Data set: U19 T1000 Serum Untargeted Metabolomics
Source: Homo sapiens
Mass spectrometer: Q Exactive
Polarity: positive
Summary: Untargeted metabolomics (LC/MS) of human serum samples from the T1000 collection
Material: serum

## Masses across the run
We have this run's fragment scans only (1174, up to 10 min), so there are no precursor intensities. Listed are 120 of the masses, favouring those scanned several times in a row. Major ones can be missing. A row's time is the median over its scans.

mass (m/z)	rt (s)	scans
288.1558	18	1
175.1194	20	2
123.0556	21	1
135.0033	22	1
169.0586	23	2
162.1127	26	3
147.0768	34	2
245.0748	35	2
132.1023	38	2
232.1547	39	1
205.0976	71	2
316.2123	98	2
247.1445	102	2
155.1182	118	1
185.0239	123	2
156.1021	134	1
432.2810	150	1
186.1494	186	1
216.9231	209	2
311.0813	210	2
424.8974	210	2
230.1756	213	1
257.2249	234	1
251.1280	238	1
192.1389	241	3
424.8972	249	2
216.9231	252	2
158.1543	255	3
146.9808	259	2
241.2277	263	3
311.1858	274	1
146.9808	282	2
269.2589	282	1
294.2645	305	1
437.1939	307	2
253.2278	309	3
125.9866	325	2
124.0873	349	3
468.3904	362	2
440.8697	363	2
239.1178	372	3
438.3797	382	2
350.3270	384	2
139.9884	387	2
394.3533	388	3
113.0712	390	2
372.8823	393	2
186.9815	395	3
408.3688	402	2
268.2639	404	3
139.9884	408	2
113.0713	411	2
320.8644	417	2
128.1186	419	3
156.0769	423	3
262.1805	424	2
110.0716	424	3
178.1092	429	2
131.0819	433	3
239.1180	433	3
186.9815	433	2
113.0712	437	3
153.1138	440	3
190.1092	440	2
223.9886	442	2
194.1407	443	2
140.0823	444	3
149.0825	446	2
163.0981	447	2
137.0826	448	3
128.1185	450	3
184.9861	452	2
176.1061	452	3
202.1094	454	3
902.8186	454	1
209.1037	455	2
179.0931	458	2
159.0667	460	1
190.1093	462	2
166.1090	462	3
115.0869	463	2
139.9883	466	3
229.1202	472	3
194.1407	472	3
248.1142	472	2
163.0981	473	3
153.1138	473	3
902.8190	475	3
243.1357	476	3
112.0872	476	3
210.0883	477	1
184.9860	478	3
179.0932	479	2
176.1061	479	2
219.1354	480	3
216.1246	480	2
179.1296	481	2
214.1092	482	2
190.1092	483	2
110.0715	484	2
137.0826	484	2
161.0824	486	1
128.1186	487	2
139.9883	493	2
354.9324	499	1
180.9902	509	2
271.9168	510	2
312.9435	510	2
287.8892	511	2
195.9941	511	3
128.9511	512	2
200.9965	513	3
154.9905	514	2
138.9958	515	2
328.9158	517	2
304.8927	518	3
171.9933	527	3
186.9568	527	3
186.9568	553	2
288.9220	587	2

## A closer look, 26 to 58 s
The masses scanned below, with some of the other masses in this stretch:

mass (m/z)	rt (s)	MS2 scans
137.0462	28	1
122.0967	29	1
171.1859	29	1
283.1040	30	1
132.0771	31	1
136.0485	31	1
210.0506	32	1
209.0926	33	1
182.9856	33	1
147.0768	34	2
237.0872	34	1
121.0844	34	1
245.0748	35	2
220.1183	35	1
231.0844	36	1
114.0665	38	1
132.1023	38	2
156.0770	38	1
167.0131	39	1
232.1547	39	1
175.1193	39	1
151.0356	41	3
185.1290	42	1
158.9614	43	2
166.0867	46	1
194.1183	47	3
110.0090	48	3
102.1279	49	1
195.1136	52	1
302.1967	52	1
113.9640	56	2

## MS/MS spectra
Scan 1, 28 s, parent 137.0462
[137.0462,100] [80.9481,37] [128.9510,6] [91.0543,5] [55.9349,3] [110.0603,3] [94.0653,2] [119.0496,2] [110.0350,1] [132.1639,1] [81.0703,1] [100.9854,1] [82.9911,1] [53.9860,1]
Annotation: Ion formula C5H5N4O+; adduct and structure open.

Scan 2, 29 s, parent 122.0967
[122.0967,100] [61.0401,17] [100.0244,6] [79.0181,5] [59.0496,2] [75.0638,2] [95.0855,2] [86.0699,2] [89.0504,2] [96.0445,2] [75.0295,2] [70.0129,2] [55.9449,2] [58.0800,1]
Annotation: Ion formula C8H12N+; adduct and structure open. This scan alone may not settle the call.

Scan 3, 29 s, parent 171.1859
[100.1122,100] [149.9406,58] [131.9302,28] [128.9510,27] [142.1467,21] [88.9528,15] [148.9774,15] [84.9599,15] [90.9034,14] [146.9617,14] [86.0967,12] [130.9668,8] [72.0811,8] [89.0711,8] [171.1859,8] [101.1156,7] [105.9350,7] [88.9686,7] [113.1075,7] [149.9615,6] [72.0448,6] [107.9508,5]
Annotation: Likely formula C10H22N2 ([M+H]+, ion C10H23N2+). Some main peaks are unassigned, so the spectrum may be mixed.

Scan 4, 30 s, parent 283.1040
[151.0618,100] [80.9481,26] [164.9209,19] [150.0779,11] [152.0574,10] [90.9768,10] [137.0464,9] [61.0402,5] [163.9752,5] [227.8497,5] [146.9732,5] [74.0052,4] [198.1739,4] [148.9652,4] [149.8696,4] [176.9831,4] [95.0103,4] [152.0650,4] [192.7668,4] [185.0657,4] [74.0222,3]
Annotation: Likely formula C11H14N4O5 ([M+H]+, ion C11H15N4O5+). (p = 0.72).
Chance of each structure for C11H14N4O5 [M+H]+: 1-Methylinosine, Cn1cnc2c(ncn2C2OC(CO)C(O)C2O)c1=O: 20%; 6-O-methylinosine, COc1ncnc2c1ncn2C1OC(CO)C(O)C1O: 15%; Cn1cnc(=O)c2ncn(C3OC(CO)C(O)C3O)c21: 3%; dehydrocoformycin, O=C1CNC=Nc2c1ncn2C1OC(CO)C(O)C1O: 3%; other: 59%
Assigned peaks: 151.0618 C6H7N4O+; 137.0464 C5H5N4O+

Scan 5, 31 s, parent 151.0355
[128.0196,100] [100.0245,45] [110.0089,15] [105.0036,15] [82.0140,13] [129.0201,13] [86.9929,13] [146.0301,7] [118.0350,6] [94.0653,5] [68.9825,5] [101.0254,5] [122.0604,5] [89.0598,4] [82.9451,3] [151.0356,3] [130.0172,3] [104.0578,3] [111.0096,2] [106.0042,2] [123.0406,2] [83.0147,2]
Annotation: Reads as magnesium adduct ion (MgC5H7N2O2+). (p = 0.79)

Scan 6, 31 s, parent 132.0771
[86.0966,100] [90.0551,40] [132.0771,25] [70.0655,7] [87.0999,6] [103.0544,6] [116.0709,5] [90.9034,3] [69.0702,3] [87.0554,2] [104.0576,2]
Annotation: Ion formula C4H10N3O2+; adduct and structure open. Some main peaks are unassigned, so the spectrum may be mixed.

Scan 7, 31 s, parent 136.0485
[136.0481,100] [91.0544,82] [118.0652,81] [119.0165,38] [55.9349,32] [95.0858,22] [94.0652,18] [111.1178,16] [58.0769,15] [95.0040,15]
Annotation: Ion formula C4H7N3NaO+; adduct and structure open. This ion alone may not settle the call.

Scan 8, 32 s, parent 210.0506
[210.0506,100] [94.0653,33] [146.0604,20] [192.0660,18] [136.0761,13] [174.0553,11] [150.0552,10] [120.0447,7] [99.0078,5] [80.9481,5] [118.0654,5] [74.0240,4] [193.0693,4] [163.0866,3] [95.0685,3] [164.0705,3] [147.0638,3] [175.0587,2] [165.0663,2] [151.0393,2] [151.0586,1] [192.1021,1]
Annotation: By mass alone: 99.0078 C4H3O3+, 74.0240 C2H4NO2+. No confident formula. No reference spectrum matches.

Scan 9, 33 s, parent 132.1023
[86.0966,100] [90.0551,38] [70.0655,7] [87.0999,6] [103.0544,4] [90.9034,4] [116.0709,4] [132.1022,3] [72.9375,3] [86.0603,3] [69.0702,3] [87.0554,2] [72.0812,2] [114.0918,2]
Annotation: [M+H]+ of C6H13NO2; a weak lead is Leucine, CC(C)CC(N)C(=O)O or something close to it. (p = 0.54). Likely class: Carboxylic acids and derivatives.
Assigned peaks: 132.1022 C6H14NO2+ (precursor); 90.0551 C3H8NO2+; 86.0966 C5H12N+; 70.0655 C4H8N+

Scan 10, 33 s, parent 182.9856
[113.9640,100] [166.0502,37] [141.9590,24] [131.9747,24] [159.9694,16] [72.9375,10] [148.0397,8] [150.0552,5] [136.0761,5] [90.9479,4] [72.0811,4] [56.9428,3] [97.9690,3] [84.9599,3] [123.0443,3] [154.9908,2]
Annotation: Likely inorganic or metal-containing ion. (p = 0.80)

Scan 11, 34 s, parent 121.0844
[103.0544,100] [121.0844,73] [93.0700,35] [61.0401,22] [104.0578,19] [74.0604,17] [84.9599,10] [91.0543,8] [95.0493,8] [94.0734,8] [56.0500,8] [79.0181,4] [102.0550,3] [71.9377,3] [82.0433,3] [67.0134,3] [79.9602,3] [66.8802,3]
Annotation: Ion formula C8H10N+; adduct and structure open. What was isolated is the M+1 isotope of that ion. (p = 0.98)

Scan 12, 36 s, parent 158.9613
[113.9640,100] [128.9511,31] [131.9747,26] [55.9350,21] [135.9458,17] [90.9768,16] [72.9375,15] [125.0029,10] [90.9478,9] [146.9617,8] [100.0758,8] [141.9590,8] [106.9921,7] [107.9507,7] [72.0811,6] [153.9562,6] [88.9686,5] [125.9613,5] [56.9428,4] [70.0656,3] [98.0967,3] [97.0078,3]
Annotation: Likely inorganic or metal-containing ion. (p = 0.80)

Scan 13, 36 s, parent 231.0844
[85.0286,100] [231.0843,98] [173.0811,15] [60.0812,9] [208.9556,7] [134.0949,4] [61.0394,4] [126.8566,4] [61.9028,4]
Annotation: Likely formula C8H16O6 ([M+Na]+, ion C8H16NaO6+). This scan alone may not settle the call. (p = 0.75).
Chance of each structure for C8H16O6 [M+Na]+: Eleutheroside C, CCOC1OC(CO)C(O)C(O)C1O: 12%; 2-(2-hydroxyethoxy)-6-methyloxane-3,4,5-triol, CC1OC(OCCO)C(O)C(O)C1O: 3%; other: 85%
Assigned peaks: 231.0843 C8H16NaO6+ (precursor); 173.0811 C8H13O4+; 85.0286 C4H5O2+

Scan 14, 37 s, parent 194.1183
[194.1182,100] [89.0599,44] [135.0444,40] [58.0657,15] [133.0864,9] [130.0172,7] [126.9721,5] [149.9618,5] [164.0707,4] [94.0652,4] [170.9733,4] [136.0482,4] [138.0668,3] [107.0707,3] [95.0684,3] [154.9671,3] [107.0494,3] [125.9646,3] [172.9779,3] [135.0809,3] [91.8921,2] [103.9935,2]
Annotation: Ion formula C11H16NO2+; adduct and structure open. This scan alone may not settle the call. (p = 0.97).
Chance of each structure: (3-carboxyphenyl)methyl-trimethylazanium, C[N+](C)(C)Cc1cccc(C(=O)O)c1 as [M]+: 20%; (4-carboxyphenyl)methyl-trimethylazanium, C[N+](C)(C)Cc1ccc(C(=O)O)cc1 as [M]+: 15%; 1,3-Benzodioxolylbutanamine, CCC(N)Cc1ccc2c(c1)OCO2 as [M+H]+: 10%; other: 55%
Assigned peaks: 194.1182 C11H16NO2+ (precursor); 164.0707 C9H10NO2+; 135.0809 C9H11O+; 135.0444 C8H7O2+; 107.0494 C7H7O+; 94.0652 C6H8N+; 58.0657 C3H8N+

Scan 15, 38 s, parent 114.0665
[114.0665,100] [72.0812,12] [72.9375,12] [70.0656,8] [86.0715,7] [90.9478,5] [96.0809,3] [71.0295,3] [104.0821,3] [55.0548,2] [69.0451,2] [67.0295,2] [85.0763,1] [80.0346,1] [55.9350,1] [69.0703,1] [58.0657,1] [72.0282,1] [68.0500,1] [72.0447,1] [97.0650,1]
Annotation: Tentative composition C4H8N3O+.

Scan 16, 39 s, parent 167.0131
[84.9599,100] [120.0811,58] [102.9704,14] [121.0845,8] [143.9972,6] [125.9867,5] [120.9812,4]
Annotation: Reads as calcium adduct ion (CaC5H7N2O2+). (p = 0.86)

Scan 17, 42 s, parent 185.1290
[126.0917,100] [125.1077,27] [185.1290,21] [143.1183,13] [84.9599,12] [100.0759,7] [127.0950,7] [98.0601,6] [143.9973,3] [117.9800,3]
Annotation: Tentatively N-[3-(2-oxopyrrolidin-1-yl)propyl]acetamide, CC(=O)NCCCN1CCCC1=O (C9H16N2O2, [M+H]+). (p = 0.51).
Chance of each structure for C9H16N2O2 [M+H]+: N-[3-(2-oxopyrrolidin-1-yl)propyl]acetamide, CC(=O)NCCCN1CCCC1=O: 51%; other: 49%
Assigned peaks: 185.1290 C9H17N2O2+ (precursor); 143.1183 C7H15N2O+; 126.0917 C7H12NO+; 125.1077 C7H13N2+; 100.0759 C5H10NO+; 98.0601 C5H8NO+

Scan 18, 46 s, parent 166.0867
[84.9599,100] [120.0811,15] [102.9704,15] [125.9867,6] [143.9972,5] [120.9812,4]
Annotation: Ion formula C9H12NO2+; adduct and structure open. Some main peaks are unassigned, so the spectrum may be mixed.

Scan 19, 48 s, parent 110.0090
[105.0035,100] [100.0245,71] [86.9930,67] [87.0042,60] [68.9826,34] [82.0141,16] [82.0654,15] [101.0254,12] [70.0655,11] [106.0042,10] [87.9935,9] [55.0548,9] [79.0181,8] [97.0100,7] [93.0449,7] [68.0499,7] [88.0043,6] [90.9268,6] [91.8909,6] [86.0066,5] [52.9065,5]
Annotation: Reads as magnesium adduct ion (MgC3H4NO2+). (p = 0.78)

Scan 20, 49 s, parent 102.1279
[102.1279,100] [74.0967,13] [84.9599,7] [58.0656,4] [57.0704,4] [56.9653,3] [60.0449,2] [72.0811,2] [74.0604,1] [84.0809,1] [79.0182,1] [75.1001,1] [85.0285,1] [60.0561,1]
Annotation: Likely formula C6H15N ([M+H]+, ion C6H16N+). (p = 0.83). Likely class: Organonitrogen compounds.
Chance of each structure for C6H15N [M+H]+: Triethylamine, CCN(CC)CC: 60%; other: 40%
Assigned peaks: 102.1279 C6H16N+ (precursor); 74.0967 C4H12N+; 72.0811 C4H10N+; 58.0656 C3H8N+; 57.0704 C4H9+

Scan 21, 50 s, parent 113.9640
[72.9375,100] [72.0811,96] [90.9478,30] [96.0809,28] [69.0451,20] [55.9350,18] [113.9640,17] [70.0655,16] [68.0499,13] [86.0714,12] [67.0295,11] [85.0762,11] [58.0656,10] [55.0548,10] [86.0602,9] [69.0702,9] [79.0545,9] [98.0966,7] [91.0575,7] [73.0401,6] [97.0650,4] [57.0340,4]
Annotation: Reads as iron adduct ion (FeC2H4NO+). This scan alone may not settle the call. (p = 0.95)

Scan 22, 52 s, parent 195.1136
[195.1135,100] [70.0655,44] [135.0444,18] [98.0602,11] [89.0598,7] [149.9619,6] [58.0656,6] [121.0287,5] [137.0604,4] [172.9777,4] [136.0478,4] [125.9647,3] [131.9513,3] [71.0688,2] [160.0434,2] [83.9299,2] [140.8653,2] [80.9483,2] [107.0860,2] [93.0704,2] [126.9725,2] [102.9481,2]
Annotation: [M+H]+ of C10H14N2O2; a weak lead is O=C1C2CCCN2C(=O)C2CCCN12 or something close to it. (p = 0.59).
Assigned peaks: 195.1135 C10H15N2O2+ (precursor); 137.0604 C8H9O2+; 135.0444 C8H7O2+; 121.0287 C7H5O2+; 107.0860 C8H11+; 98.0602 C5H8NO+; 93.0704 C7H9+; 70.0655 C4H8N+; 58.0656 C3H8N+

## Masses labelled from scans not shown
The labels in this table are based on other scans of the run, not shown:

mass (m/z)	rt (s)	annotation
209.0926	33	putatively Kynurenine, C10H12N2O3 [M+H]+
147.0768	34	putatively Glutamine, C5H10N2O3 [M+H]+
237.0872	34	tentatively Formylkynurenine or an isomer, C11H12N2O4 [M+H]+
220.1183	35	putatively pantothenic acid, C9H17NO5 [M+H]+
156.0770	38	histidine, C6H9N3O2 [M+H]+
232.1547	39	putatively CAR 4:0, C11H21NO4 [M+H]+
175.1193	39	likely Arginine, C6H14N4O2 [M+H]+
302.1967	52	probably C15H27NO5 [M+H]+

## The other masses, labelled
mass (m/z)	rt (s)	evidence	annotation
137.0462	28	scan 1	probably C5H5N4O+
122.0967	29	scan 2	probably C8H12N+
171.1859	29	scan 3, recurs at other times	probably C10H22N2 [M+H]+ (the spectrum may be mixed) (perhaps background, or a peak's tail)
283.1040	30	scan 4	probably C11H14N4O5 [M+H]+
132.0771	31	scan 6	probably C4H10N3O2+ (the spectrum may be mixed)
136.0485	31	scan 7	probably C4H7N3NaO+
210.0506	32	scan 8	unknown
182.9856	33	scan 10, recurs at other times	probably an inorganic or metal-containing ion (perhaps background, or a peak's tail)
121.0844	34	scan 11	perhaps an isotope peak of C8H10N+
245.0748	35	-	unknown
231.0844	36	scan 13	probably C8H16O6 [M+Na]+
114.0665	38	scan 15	tentatively C4H8N3O+
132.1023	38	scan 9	tentatively Leucine or an isomer, C6H13NO2 [M+H]+
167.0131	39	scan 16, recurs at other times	probably a calcium adduct ion (perhaps background, or a peak's tail)
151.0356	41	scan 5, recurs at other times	probably a magnesium adduct ion (perhaps background, or a peak's tail)
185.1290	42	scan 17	tentatively N-[3-(2-oxopyrrolidin-1-yl)propyl]acetamide, C9H16N2O2 [M+H]+
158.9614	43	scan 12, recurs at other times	probably an inorganic or metal-containing ion (perhaps background, or a peak's tail)
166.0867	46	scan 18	probably C9H12NO2+ (the spectrum may be mixed)
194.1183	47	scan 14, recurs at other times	probably C11H16NO2+ (perhaps background, or a peak's tail)
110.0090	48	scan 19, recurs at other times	probably a magnesium adduct ion (perhaps background, or a peak's tail)
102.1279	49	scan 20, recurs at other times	probably C6H15N [M+H]+ (perhaps background, or a peak's tail)
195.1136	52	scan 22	tentatively O=C1C2CCCN2C(=O)C2CCCN12 or an isomer, C10H14N2O2 [M+H]+
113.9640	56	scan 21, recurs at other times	probably an iron adduct ion (perhaps background, or a peak's tail)